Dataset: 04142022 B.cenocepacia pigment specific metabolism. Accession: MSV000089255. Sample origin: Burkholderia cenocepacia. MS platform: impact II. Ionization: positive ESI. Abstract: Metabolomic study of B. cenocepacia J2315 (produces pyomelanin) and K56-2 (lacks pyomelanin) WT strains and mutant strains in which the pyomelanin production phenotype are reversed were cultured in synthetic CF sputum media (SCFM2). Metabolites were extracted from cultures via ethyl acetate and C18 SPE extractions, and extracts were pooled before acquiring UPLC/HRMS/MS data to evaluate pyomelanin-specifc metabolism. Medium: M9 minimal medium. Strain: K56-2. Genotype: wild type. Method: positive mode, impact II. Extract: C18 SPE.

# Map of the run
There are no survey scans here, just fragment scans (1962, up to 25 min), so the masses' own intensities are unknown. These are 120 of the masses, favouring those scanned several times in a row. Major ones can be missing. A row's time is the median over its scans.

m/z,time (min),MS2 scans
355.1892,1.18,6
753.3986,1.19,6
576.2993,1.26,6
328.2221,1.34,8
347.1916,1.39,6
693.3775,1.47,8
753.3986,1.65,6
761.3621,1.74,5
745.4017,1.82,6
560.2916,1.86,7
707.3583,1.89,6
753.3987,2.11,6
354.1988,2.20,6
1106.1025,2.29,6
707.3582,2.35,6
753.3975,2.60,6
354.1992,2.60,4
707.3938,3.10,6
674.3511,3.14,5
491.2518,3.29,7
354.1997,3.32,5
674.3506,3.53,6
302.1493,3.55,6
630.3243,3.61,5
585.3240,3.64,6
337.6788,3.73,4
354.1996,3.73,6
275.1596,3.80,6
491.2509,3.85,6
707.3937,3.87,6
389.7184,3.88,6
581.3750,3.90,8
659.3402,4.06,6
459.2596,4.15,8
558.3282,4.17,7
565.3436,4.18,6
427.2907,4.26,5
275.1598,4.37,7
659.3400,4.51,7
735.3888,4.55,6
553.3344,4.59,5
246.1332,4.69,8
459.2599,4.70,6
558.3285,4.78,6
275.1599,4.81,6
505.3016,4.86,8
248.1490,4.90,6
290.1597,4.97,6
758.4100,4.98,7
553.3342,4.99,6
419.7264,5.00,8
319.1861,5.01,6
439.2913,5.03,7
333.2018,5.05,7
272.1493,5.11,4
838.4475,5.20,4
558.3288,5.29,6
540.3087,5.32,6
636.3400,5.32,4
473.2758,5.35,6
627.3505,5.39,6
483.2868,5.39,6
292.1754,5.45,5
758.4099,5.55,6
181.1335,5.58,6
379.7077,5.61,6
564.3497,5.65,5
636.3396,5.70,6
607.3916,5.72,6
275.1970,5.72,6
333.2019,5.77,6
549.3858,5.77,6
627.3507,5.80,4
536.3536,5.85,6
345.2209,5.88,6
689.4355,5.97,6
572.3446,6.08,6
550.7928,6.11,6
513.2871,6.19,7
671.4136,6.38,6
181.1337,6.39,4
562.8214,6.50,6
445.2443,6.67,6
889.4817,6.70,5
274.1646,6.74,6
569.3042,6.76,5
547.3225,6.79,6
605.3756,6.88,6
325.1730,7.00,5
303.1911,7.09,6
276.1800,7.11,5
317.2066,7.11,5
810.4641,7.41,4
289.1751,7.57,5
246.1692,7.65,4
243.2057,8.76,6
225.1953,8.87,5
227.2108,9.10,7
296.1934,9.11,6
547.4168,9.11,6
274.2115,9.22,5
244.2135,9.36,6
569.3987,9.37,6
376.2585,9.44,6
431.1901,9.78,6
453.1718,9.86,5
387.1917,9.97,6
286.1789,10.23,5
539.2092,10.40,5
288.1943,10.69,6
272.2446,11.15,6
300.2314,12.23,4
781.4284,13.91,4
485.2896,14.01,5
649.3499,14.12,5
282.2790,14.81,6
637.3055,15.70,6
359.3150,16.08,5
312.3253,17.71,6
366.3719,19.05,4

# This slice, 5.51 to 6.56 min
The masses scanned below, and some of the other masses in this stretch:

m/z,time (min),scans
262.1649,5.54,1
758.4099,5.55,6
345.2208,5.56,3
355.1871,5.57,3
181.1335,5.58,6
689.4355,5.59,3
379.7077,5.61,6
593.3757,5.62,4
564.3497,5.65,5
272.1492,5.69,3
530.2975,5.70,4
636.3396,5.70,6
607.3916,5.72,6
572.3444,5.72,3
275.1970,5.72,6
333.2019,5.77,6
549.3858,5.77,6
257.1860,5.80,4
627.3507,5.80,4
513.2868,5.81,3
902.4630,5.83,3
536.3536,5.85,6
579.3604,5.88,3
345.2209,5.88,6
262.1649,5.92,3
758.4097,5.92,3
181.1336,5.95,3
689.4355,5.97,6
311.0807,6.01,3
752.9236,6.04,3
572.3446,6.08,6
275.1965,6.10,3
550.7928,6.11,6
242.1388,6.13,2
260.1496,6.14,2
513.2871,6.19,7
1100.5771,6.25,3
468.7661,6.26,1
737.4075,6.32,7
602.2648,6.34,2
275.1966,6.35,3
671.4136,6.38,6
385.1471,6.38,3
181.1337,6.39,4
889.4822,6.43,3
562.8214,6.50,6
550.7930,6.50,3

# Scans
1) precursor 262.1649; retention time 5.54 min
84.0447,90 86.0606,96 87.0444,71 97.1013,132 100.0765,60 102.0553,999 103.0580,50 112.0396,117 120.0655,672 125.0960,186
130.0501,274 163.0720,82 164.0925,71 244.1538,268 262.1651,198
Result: Likely formula C12H23NO5 ([M+H]+, ion C12H24NO5+).
Fragment ions:
m/z 84.0447 C4H6NO+
m/z 86.0606 C4H8NO+
m/z 87.0444 C4H7O2+
m/z 97.1013 C7H13+
m/z 100.0765 C5H10NO+
m/z 102.0553 C4H8NO2+
m/z 112.0396 C5H6NO2+
m/z 120.0655 C4H10NO3+
m/z 125.0960 C8H13O+
m/z 130.0501 C5H8NO3+
m/z 164.0925 C6H14NO4+ (C6H10O lost)
m/z 244.1538 C12H22NO4+ (H2O lost)
m/z 262.1651 precursor

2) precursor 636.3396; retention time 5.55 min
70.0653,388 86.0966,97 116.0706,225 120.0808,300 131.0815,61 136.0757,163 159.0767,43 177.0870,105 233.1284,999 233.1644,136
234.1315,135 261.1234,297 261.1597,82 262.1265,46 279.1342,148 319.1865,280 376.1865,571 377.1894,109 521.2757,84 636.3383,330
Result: Likely formula C34H45N5O7 ([M+H]+, ion C34H46N5O7+).
Ranked candidates for C34H45N5O7 [M+H]+:
CCC(C)C(NC(=O)C(N)Cc1ccccc1)C(=O)N1CCCC1C(=O)NC(Cc1ccc(O)cc1)C(=O)N1CCCC1C(=O)O (in silico) (7%)
CC(C)CC(NC(=O)C(N)Cc1ccccc1)C(=O)N1CCCC1C(=O)NC(Cc1ccc(O)cc1)C(=O)N1CCCC1C(=O)O (in silico) (3%)
other (90%)
Fragment ions:
m/z 70.0653 C4H8N+
m/z 86.0966 C5H12N+
m/z 116.0706 C5H10NO2+
m/z 120.0808 C8H10N+
m/z 136.0757 C8H10NO+
m/z 159.0767 C6H11N2O3+
m/z 177.0870 C6H13N2O4+
m/z 233.1284 C13H17N2O2+
m/z 233.1644 C14H21N2O+
m/z 261.1234 C14H17N2O3+
m/z 261.1597 C15H21N2O2+
m/z 279.1342 C14H19N2O4+
m/z 319.1865 C14H27N2O6+
m/z 376.1865 C19H26N3O5+
m/z 521.2757 C29H37N4O5+
m/z 636.3383 precursor

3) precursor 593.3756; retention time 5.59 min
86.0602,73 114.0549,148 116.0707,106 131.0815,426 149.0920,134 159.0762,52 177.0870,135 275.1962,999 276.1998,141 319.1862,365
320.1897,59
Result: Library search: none. No formula scored well. Low-mass fragments fit 159.0762 C6H11N2O3+, 149.0920 C5H13N2O3+, 116.0707 C5H10NO2+, 114.0549 C5H8NO2+, 86.0602 C4H8NO+.

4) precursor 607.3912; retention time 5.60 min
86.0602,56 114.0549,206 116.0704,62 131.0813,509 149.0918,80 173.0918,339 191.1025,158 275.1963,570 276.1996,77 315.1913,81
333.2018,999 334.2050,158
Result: Ion formula probably C28H55N4O10+.
Fragment ions:
m/z 86.0602 C4H8NO+
m/z 114.0549 C5H8NO2+
m/z 116.0704 C5H10NO2+
m/z 149.0918 C5H13N2O3+
m/z 173.0918 C7H13N2O3+
m/z 191.1025 C7H15N2O4+
m/z 275.1963 C13H27N2O4+
m/z 315.1913 C15H27N2O5+
m/z 333.2018 C15H29N2O6+

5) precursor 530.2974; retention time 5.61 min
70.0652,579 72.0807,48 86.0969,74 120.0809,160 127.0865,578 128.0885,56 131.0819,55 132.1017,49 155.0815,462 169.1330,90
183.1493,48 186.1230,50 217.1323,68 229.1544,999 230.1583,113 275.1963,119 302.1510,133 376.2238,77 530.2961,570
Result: Likely formula C27H39N5O6 ([M+H]+, ion C27H40N5O6+). Class: Polypeptides.
Ranked candidates for C27H39N5O6 [M+H]+:
CCC(C)C(NC(=O)C1CCCN1C(=O)C(Cc1ccccc1)NC(=O)C1CCCN1C(=O)CN)C(=O)O (49%)
CC(C)CC(NC(=O)C1CCCN1C(=O)C(Cc1ccccc1)NC(=O)C1CCCN1C(=O)CN)C(=O)O (21%)
other (30%)
Fragment ions:
m/z 70.0652 C4H8N+
m/z 72.0807 C4H10N+
m/z 86.0969 C5H12N+
m/z 120.0809 C8H10N+
m/z 127.0865 C6H11N2O+
m/z 132.1017 C6H14NO2+
m/z 155.0815 C7H11N2O2+
m/z 169.1330 C9H17N2O+
m/z 183.1493 C10H19N2O+
m/z 186.1230 C8H16N3O2+
m/z 229.1544 C11H21N2O3+
m/z 275.1963 C13H27N2O4+
m/z 302.1510 C16H20N3O3+
m/z 376.2238 C20H30N3O4+
m/z 530.2961 precursor

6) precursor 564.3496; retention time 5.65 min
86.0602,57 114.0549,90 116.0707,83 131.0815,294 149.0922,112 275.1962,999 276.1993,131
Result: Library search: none. No formula scored well. Low-mass fragments fit 116.0707 C5H10NO2+, 114.0549 C5H8NO2+, 86.0602 C4H8NO+.

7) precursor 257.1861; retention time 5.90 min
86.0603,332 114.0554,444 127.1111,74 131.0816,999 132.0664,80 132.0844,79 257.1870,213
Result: Likely formula C13H24N2O3 ([M+H]+, ion C13H25N2O3+).
Fragment ions:
m/z 86.0603 C4H8NO+
m/z 114.0554 C5H8NO2+
m/z 127.1111 C8H15O+
m/z 132.0664 C5H10NO3+
m/z 257.1870 precursor

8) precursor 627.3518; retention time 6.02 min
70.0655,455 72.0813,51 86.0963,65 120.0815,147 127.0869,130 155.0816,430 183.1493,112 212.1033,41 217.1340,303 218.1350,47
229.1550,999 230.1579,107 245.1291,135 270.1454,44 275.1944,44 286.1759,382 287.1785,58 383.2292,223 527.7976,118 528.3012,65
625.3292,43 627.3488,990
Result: Likely Isoleucine, L-prolyl-phenylalanyl-prolylglycyl-prolyl-, CCC(C)C(NC(=O)C1CCCN1C(=O)CNC(=O)C1CCCN1C(=O)C(Cc1ccccc1)NC(=O)C1CCCN1)C(=O)O or a close isomer (C32H46N6O7, [M+H]+).
Fragment ions:
m/z 70.0655 C4H8N+
m/z 72.0813 C4H10N+
m/z 86.0963 C5H12N+
m/z 120.0815 C8H10N+
m/z 127.0869 C6H11N2O+
m/z 155.0816 C7H11N2O2+
m/z 183.1493 C10H19N2O+
m/z 212.1033 C9H14N3O3+
m/z 217.1340 C13H17N2O+
m/z 229.1550 C11H21N2O3+
m/z 245.1291 C14H17N2O2+
m/z 270.1454 C12H20N3O4+
m/z 286.1759 C13H24N3O4+
m/z 383.2292 C18H31N4O5+
m/z 627.3488 precursor

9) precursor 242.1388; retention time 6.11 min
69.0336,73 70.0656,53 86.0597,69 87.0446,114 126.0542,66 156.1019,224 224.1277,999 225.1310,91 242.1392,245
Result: Ion formula C12H20NO4+; adduct and structure open.
Fragment ions:
m/z 69.0336 C4H5O+
m/z 70.0656 C4H8N+
m/z 86.0597 C4H8NO+
m/z 87.0446 C4H7O2+
m/z 126.0542 C6H8NO2+
m/z 156.1019 C8H14NO2+ (C4H6O2 lost)
m/z 224.1277 C12H18NO3+ (H2O lost)
m/z 242.1392 precursor

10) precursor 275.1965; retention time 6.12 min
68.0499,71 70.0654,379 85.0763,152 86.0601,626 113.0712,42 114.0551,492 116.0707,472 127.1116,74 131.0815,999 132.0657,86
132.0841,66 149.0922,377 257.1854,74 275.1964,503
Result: Likely formula C13H26N2O4 ([M+H]+, ion C13H27N2O4+). Class: Carboxylic acids and derivatives.
Ranked candidates for C13H26N2O4 [M+H]+:
CCCCCCCC(=O)N(O)CCCC(N)C(=O)O (in silico) (13%)
other (87%)
Fragment ions:
m/z 68.0499 C4H6N+
m/z 70.0654 C4H8N+
m/z 85.0763 C4H9N2+
m/z 86.0601 C4H8NO+
m/z 113.0712 C5H9N2O+
m/z 114.0551 C5H8NO2+
m/z 116.0707 C5H10NO2+
m/z 127.1116 C8H15O+
m/z 132.0657 C5H10NO3+
m/z 149.0922 C5H13N2O3+
m/z 257.1854 C13H25N2O3+ (H2O lost)
m/z 275.1964 precursor

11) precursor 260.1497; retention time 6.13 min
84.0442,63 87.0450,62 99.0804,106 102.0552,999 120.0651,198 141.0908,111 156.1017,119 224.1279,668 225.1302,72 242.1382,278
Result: Likely formula C12H21NO5 ([M+H]+, ion C12H22NO5+).
Fragment ions:
m/z 84.0442 C4H6NO+
m/z 87.0450 C4H7O2+
m/z 99.0804 C6H11O+
m/z 102.0552 C4H8NO2+
m/z 120.0651 C4H10NO3+
m/z 141.0908 C8H13O2+
m/z 156.1017 C8H14NO2+
m/z 224.1279 C12H18NO3+ (2 H2O lost)
m/z 242.1382 C12H20NO4+ (H2O lost)

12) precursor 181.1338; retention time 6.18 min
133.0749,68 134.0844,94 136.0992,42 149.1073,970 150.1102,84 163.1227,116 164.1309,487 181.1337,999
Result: Likely formula C10H16N2O ([M+H]+, ion C10H17N2O+).
Ranked candidates for C10H16N2O [M+H]+:
1-oxido-2,5-di(propan-2-yl)pyrazin-1-ium, CC(C)c1c[n+]([O-])c(C(C)C)cn1 (28%)
other (72%)
Fragment ions:
m/z 149.1073 C9H13N2+ (CH4O lost)
m/z 163.1227 C10H15N2+ (H2O lost)
m/z 164.1309 C10H16N2+•
m/z 181.1337 precursor

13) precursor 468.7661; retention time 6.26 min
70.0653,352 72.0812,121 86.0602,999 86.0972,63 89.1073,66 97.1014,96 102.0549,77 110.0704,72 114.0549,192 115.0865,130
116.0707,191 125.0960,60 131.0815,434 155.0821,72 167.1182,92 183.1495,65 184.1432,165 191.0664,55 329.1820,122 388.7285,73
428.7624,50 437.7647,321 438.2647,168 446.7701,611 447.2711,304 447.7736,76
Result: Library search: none. No formula scored well. Low-mass fragments fit 116.0707 C5H10NO2+, 115.0865 C5H11N2O+, 114.0549 C5H8NO2+, 102.0549 C4H8NO2+, 97.1014 C7H13+, 89.1073 C4H13N2+, 86.0972 C5H12N+, 86.0602 C4H8NO+, 72.0812 C4H10N+, 70.0653 C4H8N+.

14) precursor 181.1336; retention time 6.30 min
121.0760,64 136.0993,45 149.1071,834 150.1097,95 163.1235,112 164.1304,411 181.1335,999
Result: Likely formula C10H16N2O ([M+H]+, ion C10H17N2O+).
Ranked candidates for C10H16N2O [M+H]+:
1-oxido-2,5-di(propan-2-yl)pyrazin-1-ium, CC(C)c1c[n+]([O-])c(C(C)C)cn1 (28%)
other (72%)
Fragment ions:
m/z 121.0760 C7H9N2+ (C3H8O lost)
m/z 149.1071 C9H13N2+ (CH4O lost)
m/z 163.1235 C10H15N2+ (H2O lost)
m/z 164.1304 C10H16N2+•
m/z 181.1335 precursor

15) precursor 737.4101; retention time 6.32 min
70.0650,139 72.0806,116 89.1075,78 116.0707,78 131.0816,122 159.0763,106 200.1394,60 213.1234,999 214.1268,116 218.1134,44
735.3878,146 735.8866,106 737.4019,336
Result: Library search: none. No formula scored well. Low-mass fragments fit 159.0763 C6H11N2O3+, 116.0707 C5H10NO2+, 89.1075 C4H13N2+, 72.0806 C4H10N+, 70.0650 C4H8N+.

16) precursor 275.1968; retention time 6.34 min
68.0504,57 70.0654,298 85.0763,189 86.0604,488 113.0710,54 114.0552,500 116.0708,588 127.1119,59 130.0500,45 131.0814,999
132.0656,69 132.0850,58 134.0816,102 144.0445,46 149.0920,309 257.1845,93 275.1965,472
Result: Likely formula C13H26N2O4 ([M+H]+, ion C13H27N2O4+). Class: Carboxylic acids and derivatives.
Ranked candidates for C13H26N2O4 [M+H]+:
CCCCCCCC(=O)N(O)CCCC(N)C(=O)O (in silico) (13%)
other (87%)
Fragment ions:
m/z 68.0504 C4H6N+
m/z 70.0654 C4H8N+
m/z 85.0763 C4H9N2+
m/z 86.0604 C4H8NO+
m/z 113.0710 C5H9N2O+
m/z 114.0552 C5H8NO2+
m/z 116.0708 C5H10NO2+
m/z 127.1119 C8H15O+
m/z 130.0500 C5H8NO3+
m/z 132.0656 C5H10NO3+
m/z 134.0816 C5H12NO3+
m/z 149.0920 C5H13N2O3+
m/z 257.1845 C13H25N2O3+ (H2O lost)
m/z 275.1965 precursor

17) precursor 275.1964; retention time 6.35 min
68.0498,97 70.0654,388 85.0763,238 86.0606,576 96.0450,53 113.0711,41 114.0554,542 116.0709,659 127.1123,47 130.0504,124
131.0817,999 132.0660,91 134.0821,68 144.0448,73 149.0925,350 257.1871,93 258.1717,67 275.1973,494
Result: Likely formula C13H26N2O4 ([M+H]+, ion C13H27N2O4+). Class: Carboxylic acids and derivatives.
Ranked candidates for C13H26N2O4 [M+H]+:
CCCCCCCC(=O)N(O)CCCC(N)C(=O)O (in silico) (13%)
other (87%)
Fragment ions:
m/z 68.0498 C4H6N+
m/z 70.0654 C4H8N+
m/z 85.0763 C4H9N2+
m/z 86.0606 C4H8NO+
m/z 96.0450 C5H6NO+
m/z 113.0711 C5H9N2O+
m/z 114.0554 C5H8NO2+
m/z 116.0709 C5H10NO2+
m/z 127.1123 C8H15O+
m/z 130.0504 C5H8NO3+
m/z 132.0660 C5H10NO3+
m/z 134.0821 C5H12NO3+
m/z 149.0925 C5H13N2O3+
m/z 257.1871 C13H25N2O3+ (H2O lost)
m/z 258.1717 C13H24NO4+ (NH3 lost)
m/z 275.1973 precursor

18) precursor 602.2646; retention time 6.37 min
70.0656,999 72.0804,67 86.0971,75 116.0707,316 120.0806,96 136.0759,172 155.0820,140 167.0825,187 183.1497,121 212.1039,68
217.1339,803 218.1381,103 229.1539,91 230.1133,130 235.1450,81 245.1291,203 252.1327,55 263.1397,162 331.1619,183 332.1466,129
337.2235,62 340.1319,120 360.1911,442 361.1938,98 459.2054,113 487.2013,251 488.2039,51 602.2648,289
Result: Likely formula C29H39N5O7S ([M+H]+, ion C29H40N5O7S+). Class: Polypeptides.
Ranked candidates for C29H39N5O7S [M+H]+:
CSCCC(NC(=O)C1CCC(=O)N1)C(=O)N1CCCC1C(=O)NC(Cc1ccccc1)C(=O)N1CCCC1C(=O)O (in silico) (17%)
other (83%)
Fragment ions:
m/z 70.0656 C4H8N+
m/z 72.0804 C4H10N+
m/z 86.0971 C5H12N+
m/z 116.0707 C5H10NO2+
m/z 120.0806 C8H10N+
m/z 136.0759 C8H10NO+
m/z 155.0820 C7H11N2O2+
m/z 167.0825 C8H11N2O2+
m/z 183.1497 C10H19N2O+
m/z 212.1039 C9H14N3O3+
m/z 217.1339 C13H17N2O+
m/z 229.1539 C11H21N2O3+
m/z 230.1133 C9H16N3O4+
m/z 235.1450 C13H19N2O2+
m/z 245.1291 C14H17N2O2+
m/z 252.1327 C12H18N3O3+
m/z 263.1397 C14H19N2O3+
m/z 331.1619 C13H23N4O6+
m/z 340.1319 C15H22N3O4S+
m/z 487.2013 C24H31N4O5S+
m/z 602.2648 precursor

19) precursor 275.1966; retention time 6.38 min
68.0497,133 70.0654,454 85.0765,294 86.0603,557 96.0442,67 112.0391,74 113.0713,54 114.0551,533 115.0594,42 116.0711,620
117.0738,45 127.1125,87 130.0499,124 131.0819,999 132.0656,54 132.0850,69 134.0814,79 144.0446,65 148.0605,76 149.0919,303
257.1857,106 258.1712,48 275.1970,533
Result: Likely formula C13H26N2O4 ([M+H]+, ion C13H27N2O4+). Class: Carboxylic acids and derivatives.
Ranked candidates for C13H26N2O4 [M+H]+:
CCCCCCCC(=O)N(O)CCCC(N)C(=O)O (in silico) (13%)
other (87%)
Fragment ions:
m/z 68.0497 C4H6N+
m/z 70.0654 C4H8N+
m/z 85.0765 C4H9N2+
m/z 86.0603 C4H8NO+
m/z 96.0442 C5H6NO+
m/z 112.0391 C5H6NO2+
m/z 113.0713 C5H9N2O+
m/z 114.0551 C5H8NO2+
m/z 116.0711 C5H10NO2+
m/z 127.1125 C8H15O+
m/z 130.0499 C5H8NO3+
m/z 132.0656 C5H10NO3+
m/z 134.0814 C5H12NO3+
m/z 148.0605 C5H10NO4+
m/z 149.0919 C5H13N2O3+
m/z 257.1857 C13H25N2O3+ (H2O lost)
m/z 258.1712 C13H24NO4+ (NH3 lost)
m/z 275.1970 precursor

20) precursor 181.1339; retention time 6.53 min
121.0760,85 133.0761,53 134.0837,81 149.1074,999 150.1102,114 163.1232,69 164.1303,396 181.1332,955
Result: Likely formula C10H16N2O ([M+H]+, ion C10H17N2O+).
Ranked candidates for C10H16N2O [M+H]+:
1-oxido-2,5-di(propan-2-yl)pyrazin-1-ium, CC(C)c1c[n+]([O-])c(C(C)C)cn1 (28%)
other (72%)
Fragment ions:
m/z 121.0760 C7H9N2+ (C3H8O lost)
m/z 133.0761 C8H9N2+
m/z 149.1074 C9H13N2+ (CH4O lost)
m/z 163.1232 C10H15N2+ (H2O lost)
m/z 164.1303 C10H16N2+•
m/z 181.1332 precursor

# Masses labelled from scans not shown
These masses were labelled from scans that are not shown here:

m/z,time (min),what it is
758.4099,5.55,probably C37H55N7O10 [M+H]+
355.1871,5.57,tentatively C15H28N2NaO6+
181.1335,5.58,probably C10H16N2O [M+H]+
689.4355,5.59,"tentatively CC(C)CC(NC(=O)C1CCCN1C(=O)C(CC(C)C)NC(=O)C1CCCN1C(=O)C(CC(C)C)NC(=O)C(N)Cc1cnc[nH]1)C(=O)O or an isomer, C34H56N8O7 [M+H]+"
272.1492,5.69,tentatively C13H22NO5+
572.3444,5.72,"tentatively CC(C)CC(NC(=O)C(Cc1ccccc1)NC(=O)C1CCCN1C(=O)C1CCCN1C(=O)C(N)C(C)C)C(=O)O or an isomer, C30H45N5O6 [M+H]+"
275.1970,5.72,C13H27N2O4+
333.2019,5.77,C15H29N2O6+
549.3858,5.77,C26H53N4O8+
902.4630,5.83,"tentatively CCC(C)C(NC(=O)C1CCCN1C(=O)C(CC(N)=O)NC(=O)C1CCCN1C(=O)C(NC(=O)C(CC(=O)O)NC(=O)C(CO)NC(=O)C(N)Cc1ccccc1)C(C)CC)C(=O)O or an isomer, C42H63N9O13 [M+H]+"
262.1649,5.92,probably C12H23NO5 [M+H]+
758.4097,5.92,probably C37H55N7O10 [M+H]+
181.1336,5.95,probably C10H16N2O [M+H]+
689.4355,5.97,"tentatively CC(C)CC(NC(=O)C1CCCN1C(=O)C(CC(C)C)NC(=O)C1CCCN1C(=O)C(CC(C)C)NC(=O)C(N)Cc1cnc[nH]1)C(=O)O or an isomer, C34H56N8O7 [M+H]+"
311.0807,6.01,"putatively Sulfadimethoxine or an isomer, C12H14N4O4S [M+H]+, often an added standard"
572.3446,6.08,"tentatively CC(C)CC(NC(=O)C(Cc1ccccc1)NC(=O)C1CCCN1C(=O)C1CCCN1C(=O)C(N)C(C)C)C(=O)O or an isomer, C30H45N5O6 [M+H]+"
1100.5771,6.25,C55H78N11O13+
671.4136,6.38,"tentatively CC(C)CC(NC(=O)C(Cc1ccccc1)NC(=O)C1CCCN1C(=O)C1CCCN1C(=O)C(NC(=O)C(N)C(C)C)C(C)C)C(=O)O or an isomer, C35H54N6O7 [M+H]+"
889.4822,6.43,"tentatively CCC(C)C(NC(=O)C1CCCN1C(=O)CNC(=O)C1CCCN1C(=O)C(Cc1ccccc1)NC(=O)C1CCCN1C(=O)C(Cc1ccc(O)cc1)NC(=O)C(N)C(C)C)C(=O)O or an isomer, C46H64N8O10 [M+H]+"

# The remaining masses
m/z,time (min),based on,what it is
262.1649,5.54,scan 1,probably C12H23NO5 [M+H]+
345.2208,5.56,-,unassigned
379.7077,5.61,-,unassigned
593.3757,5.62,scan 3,unassigned
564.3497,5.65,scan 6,unassigned
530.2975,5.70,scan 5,probably C27H39N5O6 [M+H]+
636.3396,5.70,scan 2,probably C34H45N5O7 [M+H]+
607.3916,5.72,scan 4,tentatively C28H55N4O10+
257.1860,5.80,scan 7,probably C13H24N2O3 [M+H]+
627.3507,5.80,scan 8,"likely Isoleucine, L-prolyl-phenylalanyl-prolylglycyl-prolyl- or an isomer, C32H46N6O7 [M+H]+"
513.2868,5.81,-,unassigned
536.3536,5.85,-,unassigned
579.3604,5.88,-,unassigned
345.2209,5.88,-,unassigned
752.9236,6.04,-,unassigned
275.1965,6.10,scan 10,probably C13H26N2O4 [M+H]+
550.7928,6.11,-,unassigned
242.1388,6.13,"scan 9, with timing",probably [M+H-H2O]+ of the molecule that gives 260.1496 (C12H21NO5)
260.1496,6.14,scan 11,probably C12H21NO5 [M+H]+
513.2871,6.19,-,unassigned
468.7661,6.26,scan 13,unassigned
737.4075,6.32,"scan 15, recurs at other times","unassigned (perhaps background, or a peak's tail)"
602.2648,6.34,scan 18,probably C29H39N5O7S [M+H]+
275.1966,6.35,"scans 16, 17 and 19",probably C13H26N2O4 [M+H]+
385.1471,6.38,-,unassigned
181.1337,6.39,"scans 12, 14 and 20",probably C10H16N2O [M+H]+
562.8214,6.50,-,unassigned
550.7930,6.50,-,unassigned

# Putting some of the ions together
- At 6.14 min, 2 masses probably come from one molecule, C12H21NO5: 260.1496 [M+H]+ and 242.1388 [M+H-H2O]+.